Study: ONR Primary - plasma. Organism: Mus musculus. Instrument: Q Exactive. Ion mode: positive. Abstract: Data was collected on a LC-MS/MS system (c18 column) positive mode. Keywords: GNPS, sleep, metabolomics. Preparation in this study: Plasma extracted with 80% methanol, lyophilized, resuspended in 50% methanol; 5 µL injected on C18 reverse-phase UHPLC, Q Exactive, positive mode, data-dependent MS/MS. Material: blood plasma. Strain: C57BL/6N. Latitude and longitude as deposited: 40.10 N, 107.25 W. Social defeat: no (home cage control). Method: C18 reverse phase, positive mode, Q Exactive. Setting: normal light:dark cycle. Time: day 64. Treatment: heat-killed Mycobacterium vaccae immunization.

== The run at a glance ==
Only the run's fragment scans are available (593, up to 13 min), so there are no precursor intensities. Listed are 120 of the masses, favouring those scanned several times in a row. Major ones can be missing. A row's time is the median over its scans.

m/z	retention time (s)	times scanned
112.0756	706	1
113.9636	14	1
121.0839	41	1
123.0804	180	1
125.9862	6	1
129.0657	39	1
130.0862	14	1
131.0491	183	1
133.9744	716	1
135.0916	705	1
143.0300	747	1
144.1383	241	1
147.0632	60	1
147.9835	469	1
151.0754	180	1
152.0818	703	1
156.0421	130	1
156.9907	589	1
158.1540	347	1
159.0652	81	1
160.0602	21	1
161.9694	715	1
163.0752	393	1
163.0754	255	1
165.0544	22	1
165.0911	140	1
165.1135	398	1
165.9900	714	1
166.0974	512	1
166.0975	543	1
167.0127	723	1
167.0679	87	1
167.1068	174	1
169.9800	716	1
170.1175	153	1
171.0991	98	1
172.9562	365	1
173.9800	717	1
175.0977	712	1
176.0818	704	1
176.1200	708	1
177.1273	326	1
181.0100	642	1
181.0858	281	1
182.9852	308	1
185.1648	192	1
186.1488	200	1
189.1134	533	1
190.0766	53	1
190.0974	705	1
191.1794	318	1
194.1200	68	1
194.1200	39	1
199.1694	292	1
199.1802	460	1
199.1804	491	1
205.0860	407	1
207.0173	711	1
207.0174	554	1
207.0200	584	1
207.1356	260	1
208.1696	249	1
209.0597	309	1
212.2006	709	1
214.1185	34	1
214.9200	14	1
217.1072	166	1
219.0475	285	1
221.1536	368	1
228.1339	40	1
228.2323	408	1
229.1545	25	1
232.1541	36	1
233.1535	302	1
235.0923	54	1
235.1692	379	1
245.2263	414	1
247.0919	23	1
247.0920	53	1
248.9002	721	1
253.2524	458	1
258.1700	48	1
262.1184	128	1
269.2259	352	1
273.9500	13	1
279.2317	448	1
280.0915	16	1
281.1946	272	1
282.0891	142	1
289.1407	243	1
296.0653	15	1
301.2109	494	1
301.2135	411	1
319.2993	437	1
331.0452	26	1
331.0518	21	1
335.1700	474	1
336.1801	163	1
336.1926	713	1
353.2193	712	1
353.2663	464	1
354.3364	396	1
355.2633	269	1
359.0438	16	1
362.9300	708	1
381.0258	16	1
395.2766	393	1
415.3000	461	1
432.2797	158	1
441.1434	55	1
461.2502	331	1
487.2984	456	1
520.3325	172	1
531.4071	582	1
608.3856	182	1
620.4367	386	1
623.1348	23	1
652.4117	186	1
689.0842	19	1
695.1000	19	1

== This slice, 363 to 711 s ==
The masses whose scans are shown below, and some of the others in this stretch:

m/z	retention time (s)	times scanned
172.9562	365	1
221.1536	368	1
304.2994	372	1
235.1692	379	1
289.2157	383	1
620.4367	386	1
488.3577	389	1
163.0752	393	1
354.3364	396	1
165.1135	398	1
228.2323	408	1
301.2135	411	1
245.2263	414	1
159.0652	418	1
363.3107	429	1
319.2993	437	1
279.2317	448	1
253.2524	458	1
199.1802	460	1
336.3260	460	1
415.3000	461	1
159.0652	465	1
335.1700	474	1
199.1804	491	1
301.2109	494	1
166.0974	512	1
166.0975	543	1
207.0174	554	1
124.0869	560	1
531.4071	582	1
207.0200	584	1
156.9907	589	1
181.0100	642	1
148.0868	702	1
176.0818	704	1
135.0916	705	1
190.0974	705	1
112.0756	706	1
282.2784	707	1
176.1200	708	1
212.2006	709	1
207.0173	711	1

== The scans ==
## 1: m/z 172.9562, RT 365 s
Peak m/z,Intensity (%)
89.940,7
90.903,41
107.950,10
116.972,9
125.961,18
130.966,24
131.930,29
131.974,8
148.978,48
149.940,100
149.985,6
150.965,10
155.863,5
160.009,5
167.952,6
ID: Likely inorganic or metal-containing ion. Confidence 0.80.

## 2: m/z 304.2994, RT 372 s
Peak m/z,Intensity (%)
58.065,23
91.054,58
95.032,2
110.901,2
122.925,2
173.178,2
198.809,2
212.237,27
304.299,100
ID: Composition C21H38N+; not identified further. Confidence 1.00. Class: Benzene and substituted derivatives.
Assigned peaks:
  304.299 precursor
  212.237 C14H30N+ (loss of C7H8)
  91.054 C7H7+
  58.065 C3H8N+

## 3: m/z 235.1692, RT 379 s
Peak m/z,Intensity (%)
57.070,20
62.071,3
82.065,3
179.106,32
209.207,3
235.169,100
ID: C15H23O2+; most likely C15H22O2 as [M+H]+. No structure assigned. Confidence 0.92.
Assigned peaks:
  235.169 precursor
  179.106 C11H15O2+ (loss of C4H8)
  57.070 C4H9+
Chance of each structure for C15H22O2 [M+H]+:
  3,5-Ditert-butyl-4-hydroxybenzaldehyde, CC(C)(C)c1cc(C=O)cc(C(C)(C)C)c1O: 0.34
  3,5-Di-tert-butylsalicylaldehyde, CC(C)(C)c1cc(C=O)c(O)c(C(C)(C)C)c1: 0.08
  butan-2-yl 4-tert-butylbenzoate, CCC(C)OC(=O)c1ccc(C(C)(C)C)cc1: 0.06
  2-methylpropyl 4-butylbenzoate, CCCCc1ccc(C(=O)OCC(C)C)cc1: 0.04
  not listed: 0.48

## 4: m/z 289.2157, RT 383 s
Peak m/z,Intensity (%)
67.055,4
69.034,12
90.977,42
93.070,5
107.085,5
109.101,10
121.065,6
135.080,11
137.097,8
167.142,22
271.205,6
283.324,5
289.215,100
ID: Composition C19H29O2+; not identified further. Confidence 0.92.
Assigned peaks:
  289.215 precursor
  271.205 C19H27O+ (loss of H2O)
  167.142 C11H19O+
  137.097 C9H13O+
  135.080 C9H11O+
  121.065 C8H9O+
  109.101 C8H13+
  107.085 C8H11+
  93.070 C7H9+
  69.034 C4H5O+
  67.055 C5H7+
Chance of each structure for C19H28O2 [M+H]+:
  boldenone-m, CC12C=CC(=O)CC1CCC1C2CCC2(C)C(O)CCC12: 0.34
  CC1=CC(=O)CC2(C)C1CCC1CC3CC12CCC3(C)O: 0.03
  not listed: 0.63

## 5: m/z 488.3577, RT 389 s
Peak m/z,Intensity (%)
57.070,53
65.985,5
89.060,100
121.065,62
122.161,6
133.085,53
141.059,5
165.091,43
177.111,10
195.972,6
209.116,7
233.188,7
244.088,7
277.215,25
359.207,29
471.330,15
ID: Composition C26H50NO7+; not identified further. Confidence 1.00. Class: Benzene and substituted derivatives.
Assigned peaks:
  471.330 C26H47O7+ (loss of NH3)
  359.207 C18H31O7+
  209.116 C12H17O3+
  165.091 C10H13O2+
  121.065 C8H9O+
  57.070 C4H9+

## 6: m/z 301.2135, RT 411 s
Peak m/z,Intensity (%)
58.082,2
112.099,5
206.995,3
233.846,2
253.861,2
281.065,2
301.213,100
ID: Composition C18H30NaO2+; not identified further. Another ion of the same compound would help confirm this.

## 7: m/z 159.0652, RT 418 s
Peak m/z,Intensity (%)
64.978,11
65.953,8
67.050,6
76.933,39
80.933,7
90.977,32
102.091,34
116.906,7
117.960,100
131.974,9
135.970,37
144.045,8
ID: Likely inorganic or metal-containing ion. Confidence 0.80.

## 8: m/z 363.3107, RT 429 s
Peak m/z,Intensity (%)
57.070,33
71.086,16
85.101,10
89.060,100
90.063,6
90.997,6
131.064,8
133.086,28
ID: [M+H]+ of C20H42O5; probably 3,6,9,12-Tetraoxatetracosan-1-ol, CCCCCCCCCCCCOCCOCCOCCOCCO or a near isomer. Confidence 0.79. Class: Organooxygen compounds.
Assigned peaks:
  85.101 C6H13+
  71.086 C5H11+
  57.070 C4H9+

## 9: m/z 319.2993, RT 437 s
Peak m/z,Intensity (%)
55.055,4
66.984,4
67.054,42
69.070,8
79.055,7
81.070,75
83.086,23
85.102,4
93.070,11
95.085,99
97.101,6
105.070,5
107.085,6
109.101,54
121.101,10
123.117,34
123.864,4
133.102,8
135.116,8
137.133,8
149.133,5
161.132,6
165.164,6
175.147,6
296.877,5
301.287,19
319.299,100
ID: Composition C22H39O+; not identified further. Confidence 1.00. Class: Fatty Acyls.
Assigned peaks:
  319.299 precursor
  175.147 C13H19+
  165.164 C12H21+
  161.132 C12H17+
  149.133 C11H17+
  137.133 C10H17+
  135.116 C10H15+
  133.102 C10H13+
  123.117 C9H15+
  121.101 C9H13+
  109.101 C8H13+
  107.085 C8H11+
  105.070 C8H9+
  97.101 C7H13+
  95.085 C7H11+
  93.070 C7H9+
  85.102 C6H13+
  83.086 C6H11+
  81.070 C6H9+
  79.055 C6H7+
  69.070 C5H9+
  67.054 C5H7+
  55.055 C4H7+

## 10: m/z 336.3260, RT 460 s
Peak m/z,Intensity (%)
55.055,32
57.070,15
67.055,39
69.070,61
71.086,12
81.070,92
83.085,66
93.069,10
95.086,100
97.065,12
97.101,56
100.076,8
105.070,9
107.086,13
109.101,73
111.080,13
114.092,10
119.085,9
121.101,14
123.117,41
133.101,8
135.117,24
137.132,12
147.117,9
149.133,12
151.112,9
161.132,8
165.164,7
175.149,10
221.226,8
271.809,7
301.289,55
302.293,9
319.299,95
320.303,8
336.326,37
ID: Composition C22H42NO+; not identified further. Confidence 0.99.
Assigned peaks:
  336.326 precursor
  319.299 C22H39O+ (loss of NH3)
  301.289 C22H37+ (loss of H2O + NH3)
  221.226 C16H29+
  175.149 C13H19+
  165.164 C12H21+
  161.132 C12H17+
  151.112 C10H15O+
  149.133 C11H17+
  147.117 C11H15+
  137.132 C10H17+
  135.117 C10H15+
  133.101 C10H13+
  123.117 C9H15+
  121.101 C9H13+
  119.085 C9H11+
  114.092 C6H12NO+
  111.080 C7H11O+
  109.101 C8H13+
  107.086 C8H11+
  105.070 C8H9+
  100.076 C5H10NO+
  97.101 C7H13+
  97.065 C6H9O+
  95.086 C7H11+
  93.069 C7H9+
  83.085 C6H11+
  81.070 C6H9+
  71.086 C5H11+
  69.070 C5H9+
  67.055 C5H7+
  57.070 C4H9+
  55.055 C4H7+

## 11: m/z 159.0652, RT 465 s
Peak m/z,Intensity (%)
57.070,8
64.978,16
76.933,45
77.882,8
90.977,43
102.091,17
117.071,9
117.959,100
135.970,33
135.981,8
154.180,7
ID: Likely inorganic or metal-containing ion. Confidence 0.80.

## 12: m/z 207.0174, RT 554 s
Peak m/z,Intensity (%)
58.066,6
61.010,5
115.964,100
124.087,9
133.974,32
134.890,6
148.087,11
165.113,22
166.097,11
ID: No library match. Formula: undetermined.

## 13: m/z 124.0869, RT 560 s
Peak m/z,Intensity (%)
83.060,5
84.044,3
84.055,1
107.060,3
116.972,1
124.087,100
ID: Composition C6H10N3+; not identified further. Confidence 1.00. Class: Diazines.
Assigned peaks:
  124.087 precursor
  107.060 C6H7N2+ (loss of NH3)
  84.055 C3H6N3+ (loss of C3H4)
  83.060 C4H7N2+ (loss of C2H3N)

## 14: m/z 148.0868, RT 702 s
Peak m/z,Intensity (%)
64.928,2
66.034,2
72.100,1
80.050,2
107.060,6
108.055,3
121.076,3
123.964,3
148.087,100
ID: Composition C8H10N3+; not identified further. May be an in-source fragment. Confidence 1.00.
Assigned peaks:
  148.087 precursor
  121.076 C7H9N2+ (loss of HCN)
  108.055 C5H6N3+ (loss of C3H4)
  107.060 C6H7N2+ (loss of C2H3N)
  80.050 C5H6N+ (loss of C3H4N2)
  66.034 C4H4N+ (loss of C4H6N2)

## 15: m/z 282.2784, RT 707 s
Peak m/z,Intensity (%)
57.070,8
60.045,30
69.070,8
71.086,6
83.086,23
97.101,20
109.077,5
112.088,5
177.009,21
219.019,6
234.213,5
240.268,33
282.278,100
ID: Composition C18H36NO+; not identified further. Confidence 1.00.
Assigned peaks:
  282.278 precursor
  240.268 C16H34N+ (loss of C2H2O)
  97.101 C7H13+
  83.086 C6H11+
  71.086 C5H11+
  69.070 C5H9+
  60.045 C2H6NO+
  57.070 C4H9+
Chance of each structure:
  N-[(E)-hexadec-2-enyl]acetamide, CCCCCCCCCCCCCC=CCNC(C)=O as [M+H]+: 0.44
  N-[(2S,3R)-3-hydroxyhexadecan-2-yl]acetamide, CCCCCCCCCCCCCC(O)C(C)NC(C)=O as [M+H-H2O]+: 0.08
  not listed: 0.48

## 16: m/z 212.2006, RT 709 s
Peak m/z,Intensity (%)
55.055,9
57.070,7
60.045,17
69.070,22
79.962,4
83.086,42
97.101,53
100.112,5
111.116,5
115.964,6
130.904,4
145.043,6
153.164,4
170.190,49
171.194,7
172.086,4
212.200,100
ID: Composition C13H26NO+; not identified further. Confidence 1.00.
Assigned peaks:
  212.200 precursor
  170.190 C11H24N+ (loss of C2H2O)
  153.164 C11H21+ (loss of C2H5NO)
  111.116 C8H15+
  100.112 C6H14N+
  97.101 C7H13+
  83.086 C6H11+
  69.070 C5H9+
  60.045 C2H6NO+
  57.070 C4H9+
  55.055 C4H7+

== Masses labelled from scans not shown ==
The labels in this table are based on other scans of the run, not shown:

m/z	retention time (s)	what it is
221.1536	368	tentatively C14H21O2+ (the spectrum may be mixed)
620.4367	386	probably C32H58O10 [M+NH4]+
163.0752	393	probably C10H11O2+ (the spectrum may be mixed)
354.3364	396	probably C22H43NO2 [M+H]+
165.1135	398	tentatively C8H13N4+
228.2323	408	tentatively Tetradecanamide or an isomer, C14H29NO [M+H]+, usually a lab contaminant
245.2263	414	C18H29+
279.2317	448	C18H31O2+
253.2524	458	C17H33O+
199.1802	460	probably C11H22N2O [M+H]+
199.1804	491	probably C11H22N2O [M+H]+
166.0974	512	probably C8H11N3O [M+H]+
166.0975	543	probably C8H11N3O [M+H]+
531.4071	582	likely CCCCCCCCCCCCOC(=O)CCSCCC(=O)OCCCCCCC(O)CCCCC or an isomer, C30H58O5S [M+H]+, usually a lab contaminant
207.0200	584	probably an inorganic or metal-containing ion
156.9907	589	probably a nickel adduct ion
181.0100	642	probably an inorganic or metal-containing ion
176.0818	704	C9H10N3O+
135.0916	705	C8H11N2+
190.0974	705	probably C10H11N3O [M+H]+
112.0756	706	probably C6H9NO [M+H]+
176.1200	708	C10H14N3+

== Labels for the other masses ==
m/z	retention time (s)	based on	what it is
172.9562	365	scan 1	probably an inorganic or metal-containing ion
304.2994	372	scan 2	C21H38N+
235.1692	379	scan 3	probably C15H22O2 [M+H]+
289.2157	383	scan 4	C19H29O2+
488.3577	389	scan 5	C26H50NO7+
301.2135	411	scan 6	probably C18H30NaO2+
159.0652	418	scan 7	probably an inorganic or metal-containing ion
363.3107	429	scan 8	likely 3,6,9,12-Tetraoxatetracosan-1-ol or an isomer, C20H42O5 [M+H]+, usually a lab contaminant
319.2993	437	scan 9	C22H39O+
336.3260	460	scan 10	C22H42NO+
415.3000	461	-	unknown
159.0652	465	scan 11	probably an inorganic or metal-containing ion
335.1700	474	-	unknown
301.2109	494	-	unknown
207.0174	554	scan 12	unknown
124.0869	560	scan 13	C6H10N3+
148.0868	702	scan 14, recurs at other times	C8H10N3+ (perhaps background, or a peak's tail)
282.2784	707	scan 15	C18H36NO+
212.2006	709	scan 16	C13H26NO+
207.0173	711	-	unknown